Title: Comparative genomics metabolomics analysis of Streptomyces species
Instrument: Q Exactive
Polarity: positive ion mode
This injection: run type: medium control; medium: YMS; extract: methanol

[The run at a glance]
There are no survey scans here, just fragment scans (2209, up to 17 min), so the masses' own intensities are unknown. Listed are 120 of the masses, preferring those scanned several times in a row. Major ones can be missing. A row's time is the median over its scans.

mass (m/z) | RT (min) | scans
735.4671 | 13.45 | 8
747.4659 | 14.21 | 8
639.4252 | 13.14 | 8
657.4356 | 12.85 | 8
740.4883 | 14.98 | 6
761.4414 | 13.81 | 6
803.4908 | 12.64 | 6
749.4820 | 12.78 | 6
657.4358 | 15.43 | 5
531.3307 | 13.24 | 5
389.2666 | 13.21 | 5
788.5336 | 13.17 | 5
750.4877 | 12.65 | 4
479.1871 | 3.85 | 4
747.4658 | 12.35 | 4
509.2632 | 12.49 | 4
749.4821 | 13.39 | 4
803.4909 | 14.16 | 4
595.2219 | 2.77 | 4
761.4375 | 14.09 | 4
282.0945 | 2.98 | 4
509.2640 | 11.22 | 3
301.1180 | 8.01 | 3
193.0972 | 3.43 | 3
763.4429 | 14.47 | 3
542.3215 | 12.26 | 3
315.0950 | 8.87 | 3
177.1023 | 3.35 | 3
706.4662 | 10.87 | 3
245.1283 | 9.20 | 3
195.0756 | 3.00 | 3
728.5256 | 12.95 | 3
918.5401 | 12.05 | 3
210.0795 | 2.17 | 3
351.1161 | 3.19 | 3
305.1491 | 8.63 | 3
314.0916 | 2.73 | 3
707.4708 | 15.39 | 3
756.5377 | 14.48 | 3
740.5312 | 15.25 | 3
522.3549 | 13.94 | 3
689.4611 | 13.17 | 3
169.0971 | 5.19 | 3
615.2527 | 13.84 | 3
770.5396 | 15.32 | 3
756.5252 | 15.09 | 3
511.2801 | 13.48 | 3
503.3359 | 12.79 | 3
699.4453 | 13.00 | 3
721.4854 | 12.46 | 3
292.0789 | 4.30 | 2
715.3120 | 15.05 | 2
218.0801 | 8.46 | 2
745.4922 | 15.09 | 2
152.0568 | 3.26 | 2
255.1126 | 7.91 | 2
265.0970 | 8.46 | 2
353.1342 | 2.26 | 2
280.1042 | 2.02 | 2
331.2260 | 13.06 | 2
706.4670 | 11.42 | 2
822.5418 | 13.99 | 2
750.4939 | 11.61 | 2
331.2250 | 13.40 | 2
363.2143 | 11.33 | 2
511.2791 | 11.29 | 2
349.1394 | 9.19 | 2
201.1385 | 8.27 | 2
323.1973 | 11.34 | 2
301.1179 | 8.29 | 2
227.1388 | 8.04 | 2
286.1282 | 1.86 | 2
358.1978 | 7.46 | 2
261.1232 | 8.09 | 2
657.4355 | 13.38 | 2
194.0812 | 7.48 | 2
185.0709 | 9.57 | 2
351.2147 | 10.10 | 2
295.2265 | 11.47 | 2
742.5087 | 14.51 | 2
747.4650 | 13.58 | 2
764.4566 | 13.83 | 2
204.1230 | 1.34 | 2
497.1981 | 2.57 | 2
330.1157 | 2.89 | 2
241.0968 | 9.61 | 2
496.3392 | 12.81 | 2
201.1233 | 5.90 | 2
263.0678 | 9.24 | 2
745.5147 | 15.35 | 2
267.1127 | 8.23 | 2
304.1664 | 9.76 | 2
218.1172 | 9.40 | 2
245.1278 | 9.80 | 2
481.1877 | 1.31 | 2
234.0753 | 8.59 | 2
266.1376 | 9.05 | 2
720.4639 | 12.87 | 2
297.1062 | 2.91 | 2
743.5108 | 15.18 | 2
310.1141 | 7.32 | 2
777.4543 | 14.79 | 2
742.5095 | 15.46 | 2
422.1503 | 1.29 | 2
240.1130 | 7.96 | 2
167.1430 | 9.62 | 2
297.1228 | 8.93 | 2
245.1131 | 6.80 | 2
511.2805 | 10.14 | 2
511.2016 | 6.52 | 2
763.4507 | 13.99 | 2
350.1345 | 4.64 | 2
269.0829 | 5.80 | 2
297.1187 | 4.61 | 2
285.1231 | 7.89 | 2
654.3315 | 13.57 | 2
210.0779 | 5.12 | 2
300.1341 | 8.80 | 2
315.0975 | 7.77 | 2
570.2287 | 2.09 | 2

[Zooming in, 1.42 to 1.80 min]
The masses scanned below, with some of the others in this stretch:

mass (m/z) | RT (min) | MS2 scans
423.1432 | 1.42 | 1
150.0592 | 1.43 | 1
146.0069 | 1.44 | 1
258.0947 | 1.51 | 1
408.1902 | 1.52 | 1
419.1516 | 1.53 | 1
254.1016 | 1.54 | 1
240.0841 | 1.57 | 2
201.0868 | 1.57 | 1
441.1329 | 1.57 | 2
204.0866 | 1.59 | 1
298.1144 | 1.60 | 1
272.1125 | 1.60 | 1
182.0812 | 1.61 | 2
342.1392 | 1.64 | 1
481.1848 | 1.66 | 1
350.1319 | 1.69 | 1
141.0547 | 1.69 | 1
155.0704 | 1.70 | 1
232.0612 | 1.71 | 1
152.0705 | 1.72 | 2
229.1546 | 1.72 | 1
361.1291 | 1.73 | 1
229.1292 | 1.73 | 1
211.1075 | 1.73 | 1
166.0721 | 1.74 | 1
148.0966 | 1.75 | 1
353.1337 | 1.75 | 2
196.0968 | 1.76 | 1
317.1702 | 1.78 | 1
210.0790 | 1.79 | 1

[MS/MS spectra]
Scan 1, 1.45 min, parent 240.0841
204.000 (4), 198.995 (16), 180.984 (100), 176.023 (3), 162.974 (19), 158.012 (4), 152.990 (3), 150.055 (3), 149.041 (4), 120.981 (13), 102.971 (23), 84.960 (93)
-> Ion formula probably C9H15NNaO5+. Another ion of the same compound would help confirm this. Much of the strong signal is not assigned to this ion.

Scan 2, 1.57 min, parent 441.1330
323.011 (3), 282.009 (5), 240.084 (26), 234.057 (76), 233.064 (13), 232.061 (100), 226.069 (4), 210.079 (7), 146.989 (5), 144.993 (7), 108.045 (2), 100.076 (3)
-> Ion formula probably C14H30N2NaO8S2+. (p = 0.86).
Peaks:
144.993 C3H6NaO3S+

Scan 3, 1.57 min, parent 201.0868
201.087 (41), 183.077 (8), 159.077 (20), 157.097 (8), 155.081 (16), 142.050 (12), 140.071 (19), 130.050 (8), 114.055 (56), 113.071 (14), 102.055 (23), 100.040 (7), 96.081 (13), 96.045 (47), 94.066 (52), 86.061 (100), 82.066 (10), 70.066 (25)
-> Ion formula C8H13N2O4+; adduct and structure open. (p = 0.99).
Peaks:
70.066 C4H8N+
82.066 C5H8N+
86.061 C4H8NO+
94.066 C6H8N+
96.045 C5H6NO+
96.081 C6H10N+
100.040 C4H6NO2+
102.055 C4H8NO2+
113.071 C5H9N2O+
114.055 C5H8NO2+
130.050 C5H8NO3+
140.071 C7H10NO2+
142.050 C6H8NO3+
155.081 C7H11N2O2+
157.097 C7H13N2O2+
159.077 C6H11N2O3+
183.077 C8H11N2O3+
201.087 C8H13N2O4+ precursor
Chance of each structure for C8H12N2O4 [M+H]+:
NC(CC1CN2C(=O)CC2O1)C(=O)O: 0.16
none of these: 0.84

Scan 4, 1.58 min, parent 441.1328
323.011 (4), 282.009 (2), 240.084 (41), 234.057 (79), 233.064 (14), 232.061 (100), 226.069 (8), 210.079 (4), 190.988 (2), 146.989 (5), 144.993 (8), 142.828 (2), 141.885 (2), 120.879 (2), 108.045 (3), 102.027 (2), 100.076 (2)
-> Ion formula probably C14H30N2NaO8S2+. (p = 0.86). Class: Oxazinanes.
Peaks:
144.993 C3H6NaO3S+

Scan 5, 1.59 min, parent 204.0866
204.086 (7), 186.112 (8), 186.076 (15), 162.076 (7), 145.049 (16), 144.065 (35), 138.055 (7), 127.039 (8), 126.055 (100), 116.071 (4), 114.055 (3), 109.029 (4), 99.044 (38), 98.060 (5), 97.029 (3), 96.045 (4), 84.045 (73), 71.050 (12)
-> Ion formula C8H14NO5+; adduct and structure open. (p = 1.00). Class: Organooxygen compounds.
Peaks:
71.050 C4H7O+
84.045 C4H6NO+
96.045 C5H6NO+
98.060 C5H8NO+
99.044 C5H7O2+
126.055 C6H8NO2+
127.039 C6H7O3+
138.055 C7H8NO2+
144.065 C6H10NO3+
145.049 C6H9O4+
162.076 C6H12NO4+
186.076 C8H12NO4+
204.086 C8H14NO5+ precursor

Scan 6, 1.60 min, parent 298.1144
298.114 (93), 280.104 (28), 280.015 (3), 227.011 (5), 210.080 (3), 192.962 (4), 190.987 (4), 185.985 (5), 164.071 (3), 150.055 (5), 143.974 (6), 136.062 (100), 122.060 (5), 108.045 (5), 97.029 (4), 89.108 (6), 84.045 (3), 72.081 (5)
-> Ion formula C11H16N5O5+; adduct and structure open. (p = 0.97).
Peaks:
72.081 C4H10N+
108.045 C6H6NO+
122.060 C7H8NO+
136.062 C5H6N5+
150.055 C8H8NO2+
280.104 C11H14N5O4+
298.114 C11H16N5O5+ precursor

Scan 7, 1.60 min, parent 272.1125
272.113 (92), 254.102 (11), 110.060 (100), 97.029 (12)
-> Ion formula C12H18NO6+; adduct and structure open. (p = 0.98).
Peaks:
97.029 C5H5O2+
110.060 C6H8NO+
254.102 C12H16NO5+
272.113 C12H18NO6+ precursor

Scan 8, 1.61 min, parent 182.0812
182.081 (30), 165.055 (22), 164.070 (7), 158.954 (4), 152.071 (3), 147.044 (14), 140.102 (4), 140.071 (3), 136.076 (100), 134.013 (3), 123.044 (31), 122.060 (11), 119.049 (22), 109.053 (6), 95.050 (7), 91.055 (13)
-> [M+H]+, C9H11NO3, NC(Cc1ccc(O)cc1)C(=O)O, Tyrosine [level 2].
Peaks:
91.055 C7H7+
95.050 C6H7O+
119.049 C8H7O+
123.044 C7H7O2+
136.076 C8H10NO+
147.044 C9H7O2+
165.055 C9H9O3+
182.081 C9H12NO3+ precursor

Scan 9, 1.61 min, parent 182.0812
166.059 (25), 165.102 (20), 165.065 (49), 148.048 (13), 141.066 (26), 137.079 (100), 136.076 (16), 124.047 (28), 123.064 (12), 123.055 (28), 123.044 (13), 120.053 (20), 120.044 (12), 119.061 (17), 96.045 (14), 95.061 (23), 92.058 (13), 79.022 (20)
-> Ion formula C9H12NO3+; adduct and structure open. This scan alone may not settle the call. Much of the strong signal is not assigned to this ion.

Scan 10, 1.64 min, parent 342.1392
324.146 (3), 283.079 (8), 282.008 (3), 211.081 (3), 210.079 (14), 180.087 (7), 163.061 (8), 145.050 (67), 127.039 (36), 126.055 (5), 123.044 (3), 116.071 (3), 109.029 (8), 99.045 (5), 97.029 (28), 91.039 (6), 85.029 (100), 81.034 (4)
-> C12H24NO10+; most likely C12H20O10 as [M+NH4]+. No structure assigned. (p = 0.97).
Peaks:
85.029 C4H5O2+
91.039 C3H7O3+
97.029 C5H5O2+
99.045 C5H7O2+
109.029 C6H5O2+
127.039 C6H7O3+
145.050 C6H9O4+
163.061 C6H11O5+
180.087 C6H14NO5+
Chance of each structure for C12H20O10 [M+NH4]+:
OCC1OC(OC2(CO)OC3COC2C3O)C(O)C(O)C1O: 0.05
OCC1OC(OC2C3COC(O3)C(O)C2O)C(O)C(O)C1O: 0.05
OCC1OC2OC3C(OC(CO)C(O)C3O)OC2C(O)C1O: 0.04
none of these: 0.86

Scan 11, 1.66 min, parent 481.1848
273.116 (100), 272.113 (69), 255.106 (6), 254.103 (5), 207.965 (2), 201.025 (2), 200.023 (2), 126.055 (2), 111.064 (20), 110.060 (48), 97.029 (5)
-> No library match. No formula scored well. Fragments with one fitting formula: 110.060 C6H8NO+, 97.029 C5H5O2+.

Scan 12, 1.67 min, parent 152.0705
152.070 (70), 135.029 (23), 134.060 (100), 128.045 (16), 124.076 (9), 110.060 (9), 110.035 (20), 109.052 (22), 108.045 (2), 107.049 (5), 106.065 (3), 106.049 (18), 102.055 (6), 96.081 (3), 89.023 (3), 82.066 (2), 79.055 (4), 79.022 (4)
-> Ion formula C8H10NO2+; adduct and structure open. This scan alone may not settle the call. (p = 0.94).
Peaks:
102.055 C4H8NO2+
109.052 C6H7NO+•
110.060 C6H8NO+
124.076 C7H10NO+
134.060 C8H8NO+
152.070 C8H10NO2+ precursor

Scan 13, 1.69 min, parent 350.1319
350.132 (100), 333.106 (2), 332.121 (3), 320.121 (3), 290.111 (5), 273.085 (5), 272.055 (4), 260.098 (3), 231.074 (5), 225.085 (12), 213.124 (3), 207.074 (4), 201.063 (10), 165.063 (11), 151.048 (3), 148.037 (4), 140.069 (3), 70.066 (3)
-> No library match. Formula candidates: C14H21N3NaO6+, score 0.34. Precursor loses NH3 to 333.106, H2O to 332.121, CH2O to 320.121, C2H4O2 to 290.111.

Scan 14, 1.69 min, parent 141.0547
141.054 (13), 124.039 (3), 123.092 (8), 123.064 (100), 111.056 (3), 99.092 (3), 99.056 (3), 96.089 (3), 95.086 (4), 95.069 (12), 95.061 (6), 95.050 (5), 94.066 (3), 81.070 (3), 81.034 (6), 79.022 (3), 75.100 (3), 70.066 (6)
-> Ion formula C7H9O3+; adduct and structure open. This scan alone may not settle the call. Much of the strong signal is not assigned to this ion.

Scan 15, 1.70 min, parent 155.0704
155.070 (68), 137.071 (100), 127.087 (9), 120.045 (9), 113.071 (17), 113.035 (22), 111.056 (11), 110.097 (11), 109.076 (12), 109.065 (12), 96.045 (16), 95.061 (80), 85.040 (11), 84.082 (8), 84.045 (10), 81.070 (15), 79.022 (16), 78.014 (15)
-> Ion formula probably C8H11O3+. This scan alone may not settle the call. Much of the strong signal is not assigned to this ion.

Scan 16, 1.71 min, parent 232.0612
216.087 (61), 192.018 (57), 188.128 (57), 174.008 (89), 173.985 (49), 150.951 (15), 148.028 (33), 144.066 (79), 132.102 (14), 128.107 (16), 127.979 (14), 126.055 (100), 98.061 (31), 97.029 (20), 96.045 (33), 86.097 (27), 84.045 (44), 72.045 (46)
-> Likely 3[N-Morpholino]propane sulfonic acid, O=S(=O)(O)CCCN1CCOCC1 (C7H15NO4S, [M+Na]+). This scan alone may not settle the call. (p = 0.81).
Peaks:
72.045 C3H6NO+
84.045 C4H6NO+
86.097 C5H12N+
96.045 C5H6NO+
97.029 C5H5O2+
98.061 C5H8NO+
126.055 C6H8NO2+
128.107 C7H14NO+
132.102 C6H14NO2+
144.066 C6H10NO3+
Chance of each structure for C7H15NO4S [M+Na]+:
3[N-Morpholino]propane sulfonic acid, O=S(=O)(O)CCCN1CCOCC1: 0.81
none of these: 0.19

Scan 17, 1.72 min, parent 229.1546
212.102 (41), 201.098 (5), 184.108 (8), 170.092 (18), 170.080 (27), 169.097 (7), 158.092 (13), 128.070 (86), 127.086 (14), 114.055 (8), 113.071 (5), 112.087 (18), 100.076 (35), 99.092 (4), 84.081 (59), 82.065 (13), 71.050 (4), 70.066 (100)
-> C11H21N2O3+; most likely C11H20N2O3 as [M+H]+. No structure assigned. (p = 0.80).
Peaks:
70.066 C4H8N+
71.050 C4H7O+
82.065 C5H8N+
84.081 C5H10N+
100.076 C5H10NO+
113.071 C5H9N2O+
114.055 C5H8NO2+
127.086 C6H11N2O+
128.070 C6H10NO2+
169.097 C8H13N2O2+
170.080 C8H12NO3+

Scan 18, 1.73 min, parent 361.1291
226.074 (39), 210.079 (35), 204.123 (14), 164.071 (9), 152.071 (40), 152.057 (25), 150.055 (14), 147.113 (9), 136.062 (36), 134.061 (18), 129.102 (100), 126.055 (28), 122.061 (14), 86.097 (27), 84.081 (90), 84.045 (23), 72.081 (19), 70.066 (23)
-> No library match. Formula candidates: C20H17N4O3+, score 0.24. Fragments with one fitting formula: 152.071 C8H10NO2+, 147.113 C6H15N2O2+, 136.062 C5H6N5+, 129.102 C6H13N2O+, 126.055 C6H8NO2+, 122.061 C7H8NO+, 84.081 C5H10N+, 84.045 C4H6NO+. Possible markers: 136.062 (protonated adenine), 84.081 (lysine or pipecolate immonium), 84.045 (glutamate or glutamine fragment).

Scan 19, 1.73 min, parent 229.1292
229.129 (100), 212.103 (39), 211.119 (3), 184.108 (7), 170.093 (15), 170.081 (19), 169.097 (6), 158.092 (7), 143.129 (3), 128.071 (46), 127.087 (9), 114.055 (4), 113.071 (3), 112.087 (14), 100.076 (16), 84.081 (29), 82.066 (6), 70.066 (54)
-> C9H17N4O3+; most likely C9H16N4O3 as [M+H]+. No structure assigned. (p = 0.77).
Peaks:
70.066 C4H8N+
82.066 C5H8N+
84.081 C5H10N+
100.076 C5H10NO+
112.087 C5H10N3+
113.071 C5H9N2O+
114.055 C5H8NO2+
127.087 C6H11N2O+
128.071 C6H10NO2+
143.129 C6H15N4+
158.092 C6H12N3O2+
169.097 C8H13N2O2+
170.081 C8H12NO3+
170.093 C7H12N3O2+
184.108 C8H14N3O2+
211.119 C9H15N4O2+
212.103 C9H14N3O3+
229.129 C9H17N4O3+ precursor

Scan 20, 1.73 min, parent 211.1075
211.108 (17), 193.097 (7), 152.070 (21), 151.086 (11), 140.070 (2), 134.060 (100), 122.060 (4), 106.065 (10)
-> Tentatively CC(=O)NCc1c(CO)cnc(C)c1O or a related isomer (C10H14N2O3, [M+H]+). (p = 0.52). Class: Pyridines and derivatives.
Peaks:
106.065 C7H8N+
122.060 C7H8NO+
134.060 C8H8NO+
151.086 C8H11N2O+
152.070 C8H10NO2+
193.097 C10H13N2O2+
211.108 C10H15N2O3+ precursor
Chance of each structure for C10H14N2O3 [M+H]+:
CC(=O)NCc1c(CO)cnc(C)c1O: 0.36
CC(=O)NCc1c(C)cc(C)n(O)c1=O: 0.04
CC(=O)OCc1cnc(C)c(O)c1CN: 0.04
none of these: 0.56

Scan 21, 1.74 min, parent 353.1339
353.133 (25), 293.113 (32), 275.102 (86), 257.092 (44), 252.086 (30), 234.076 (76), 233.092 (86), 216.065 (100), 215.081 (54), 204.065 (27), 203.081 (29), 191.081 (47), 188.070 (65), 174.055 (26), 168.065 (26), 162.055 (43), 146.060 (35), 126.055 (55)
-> Ion formula probably C16H21N2O7+. (p = 0.79).
Peaks:
126.055 C6H8NO2+
146.060 C9H8NO+
162.055 C9H8NO2+
168.065 C8H10NO3+
174.055 C10H8NO2+
188.070 C11H10NO2+
191.081 C10H11N2O2+
203.081 C11H11N2O2+
204.065 C11H10NO3+
215.081 C12H11N2O2+
216.065 C12H10NO3+
233.092 C12H13N2O3+
234.076 C12H12NO4+
252.086 C12H14NO5+
257.092 C14H13N2O3+
275.102 C14H15N2O4+
353.133 C16H21N2O7+ precursor

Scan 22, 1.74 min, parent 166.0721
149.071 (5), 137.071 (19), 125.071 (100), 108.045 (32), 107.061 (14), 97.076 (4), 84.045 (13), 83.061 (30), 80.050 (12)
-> Ion formula probably C6H8N5O+. This scan alone may not settle the call.

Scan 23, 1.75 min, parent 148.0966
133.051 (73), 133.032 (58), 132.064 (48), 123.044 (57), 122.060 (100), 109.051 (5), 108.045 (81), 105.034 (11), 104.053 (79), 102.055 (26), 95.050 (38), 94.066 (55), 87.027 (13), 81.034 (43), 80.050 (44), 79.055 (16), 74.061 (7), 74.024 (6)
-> Ion formula probably C6H14NO3+. Much of the strong signal is not assigned to this ion.

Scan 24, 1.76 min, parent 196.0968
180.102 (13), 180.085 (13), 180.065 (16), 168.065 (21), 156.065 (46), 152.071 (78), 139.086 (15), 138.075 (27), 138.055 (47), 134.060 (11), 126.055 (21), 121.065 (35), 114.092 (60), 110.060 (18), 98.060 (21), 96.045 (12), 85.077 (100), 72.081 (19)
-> Ion formula C10H14NO3+; adduct and structure open. (p = 0.98).
Peaks:
72.081 C4H10N+
96.045 C5H6NO+
98.060 C5H8NO+
110.060 C6H8NO+
114.092 C6H12NO+
121.065 C8H9O+
126.055 C6H8NO2+
134.060 C8H8NO+
138.055 C7H8NO2+
152.071 C8H10NO2+
156.065 C7H10NO3+
168.065 C8H10NO3+
180.065 C9H10NO3+

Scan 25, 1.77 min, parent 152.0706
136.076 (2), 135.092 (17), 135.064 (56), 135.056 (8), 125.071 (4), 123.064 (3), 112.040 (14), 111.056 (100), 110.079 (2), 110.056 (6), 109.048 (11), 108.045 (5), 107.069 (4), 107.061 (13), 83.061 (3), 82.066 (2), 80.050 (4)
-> Ion formula probably C8H10NO2+. Possibly formed in the source. Much of the strong signal is not assigned to this ion.

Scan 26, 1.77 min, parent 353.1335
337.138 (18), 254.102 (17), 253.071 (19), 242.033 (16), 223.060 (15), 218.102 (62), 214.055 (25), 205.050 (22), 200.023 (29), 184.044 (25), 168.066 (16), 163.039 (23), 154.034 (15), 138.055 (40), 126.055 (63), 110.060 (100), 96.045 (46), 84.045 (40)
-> Ion formula probably C16H21N2O7+. This scan alone may not settle the call. (p = 0.77).
Peaks:
84.045 C4H6NO+
96.045 C5H6NO+
110.060 C6H8NO+
126.055 C6H8NO2+
138.055 C7H8NO2+
163.039 C9H7O3+
168.066 C8H10NO3+
205.050 C11H9O4+
218.102 C9H16NO5+
223.060 C11H11O5+
253.071 C12H13O6+
254.102 C12H16NO5+

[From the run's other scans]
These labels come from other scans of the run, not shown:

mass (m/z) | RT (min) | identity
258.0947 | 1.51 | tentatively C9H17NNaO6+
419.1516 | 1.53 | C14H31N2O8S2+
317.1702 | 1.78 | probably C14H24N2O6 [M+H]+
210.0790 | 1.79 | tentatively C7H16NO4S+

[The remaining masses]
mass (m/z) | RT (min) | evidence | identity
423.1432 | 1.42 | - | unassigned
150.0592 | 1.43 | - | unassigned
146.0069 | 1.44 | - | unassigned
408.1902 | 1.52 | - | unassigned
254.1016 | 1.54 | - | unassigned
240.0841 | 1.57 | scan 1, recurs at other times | tentatively C9H15NNaO5+ (the spectrum may be mixed) (perhaps background, or a peak's tail)
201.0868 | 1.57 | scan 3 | C8H13N2O4+
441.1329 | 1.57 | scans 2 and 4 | tentatively C14H30N2NaO8S2+
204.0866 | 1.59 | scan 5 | C8H14NO5+
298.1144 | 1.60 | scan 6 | C11H16N5O5+
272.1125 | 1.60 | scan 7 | C12H18NO6+
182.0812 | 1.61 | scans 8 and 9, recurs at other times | putatively Tyrosine, C9H11NO3 [M+H]+ (perhaps background, or a peak's tail)
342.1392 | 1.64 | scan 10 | probably C12H20O10 [M+NH4]+
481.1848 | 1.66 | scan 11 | unassigned
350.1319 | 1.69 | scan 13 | unassigned
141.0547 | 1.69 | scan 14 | probably C7H9O3+ (the spectrum may be mixed)
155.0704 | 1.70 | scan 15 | tentatively C8H11O3+ (the spectrum may be mixed)
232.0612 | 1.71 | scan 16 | likely 3[N-Morpholino]propane sulfonic acid, C7H15NO4S [M+Na]+, usually a lab contaminant
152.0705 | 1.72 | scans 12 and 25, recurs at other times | probably C8H10NO2+ (perhaps background, or a peak's tail)
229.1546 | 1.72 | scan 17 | probably C11H20N2O3 [M+H]+
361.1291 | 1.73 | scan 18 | unassigned
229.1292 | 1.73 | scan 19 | probably C9H16N4O3 [M+H]+
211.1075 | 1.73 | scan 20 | tentatively CC(=O)NCc1c(CO)cnc(C)c1O or an isomer, C10H14N2O3 [M+H]+
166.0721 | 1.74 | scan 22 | tentatively C6H8N5O+
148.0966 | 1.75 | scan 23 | tentatively C6H14NO3+ (the spectrum may be mixed)
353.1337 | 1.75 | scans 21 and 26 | tentatively C16H21N2O7+
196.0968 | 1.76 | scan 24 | C10H14NO3+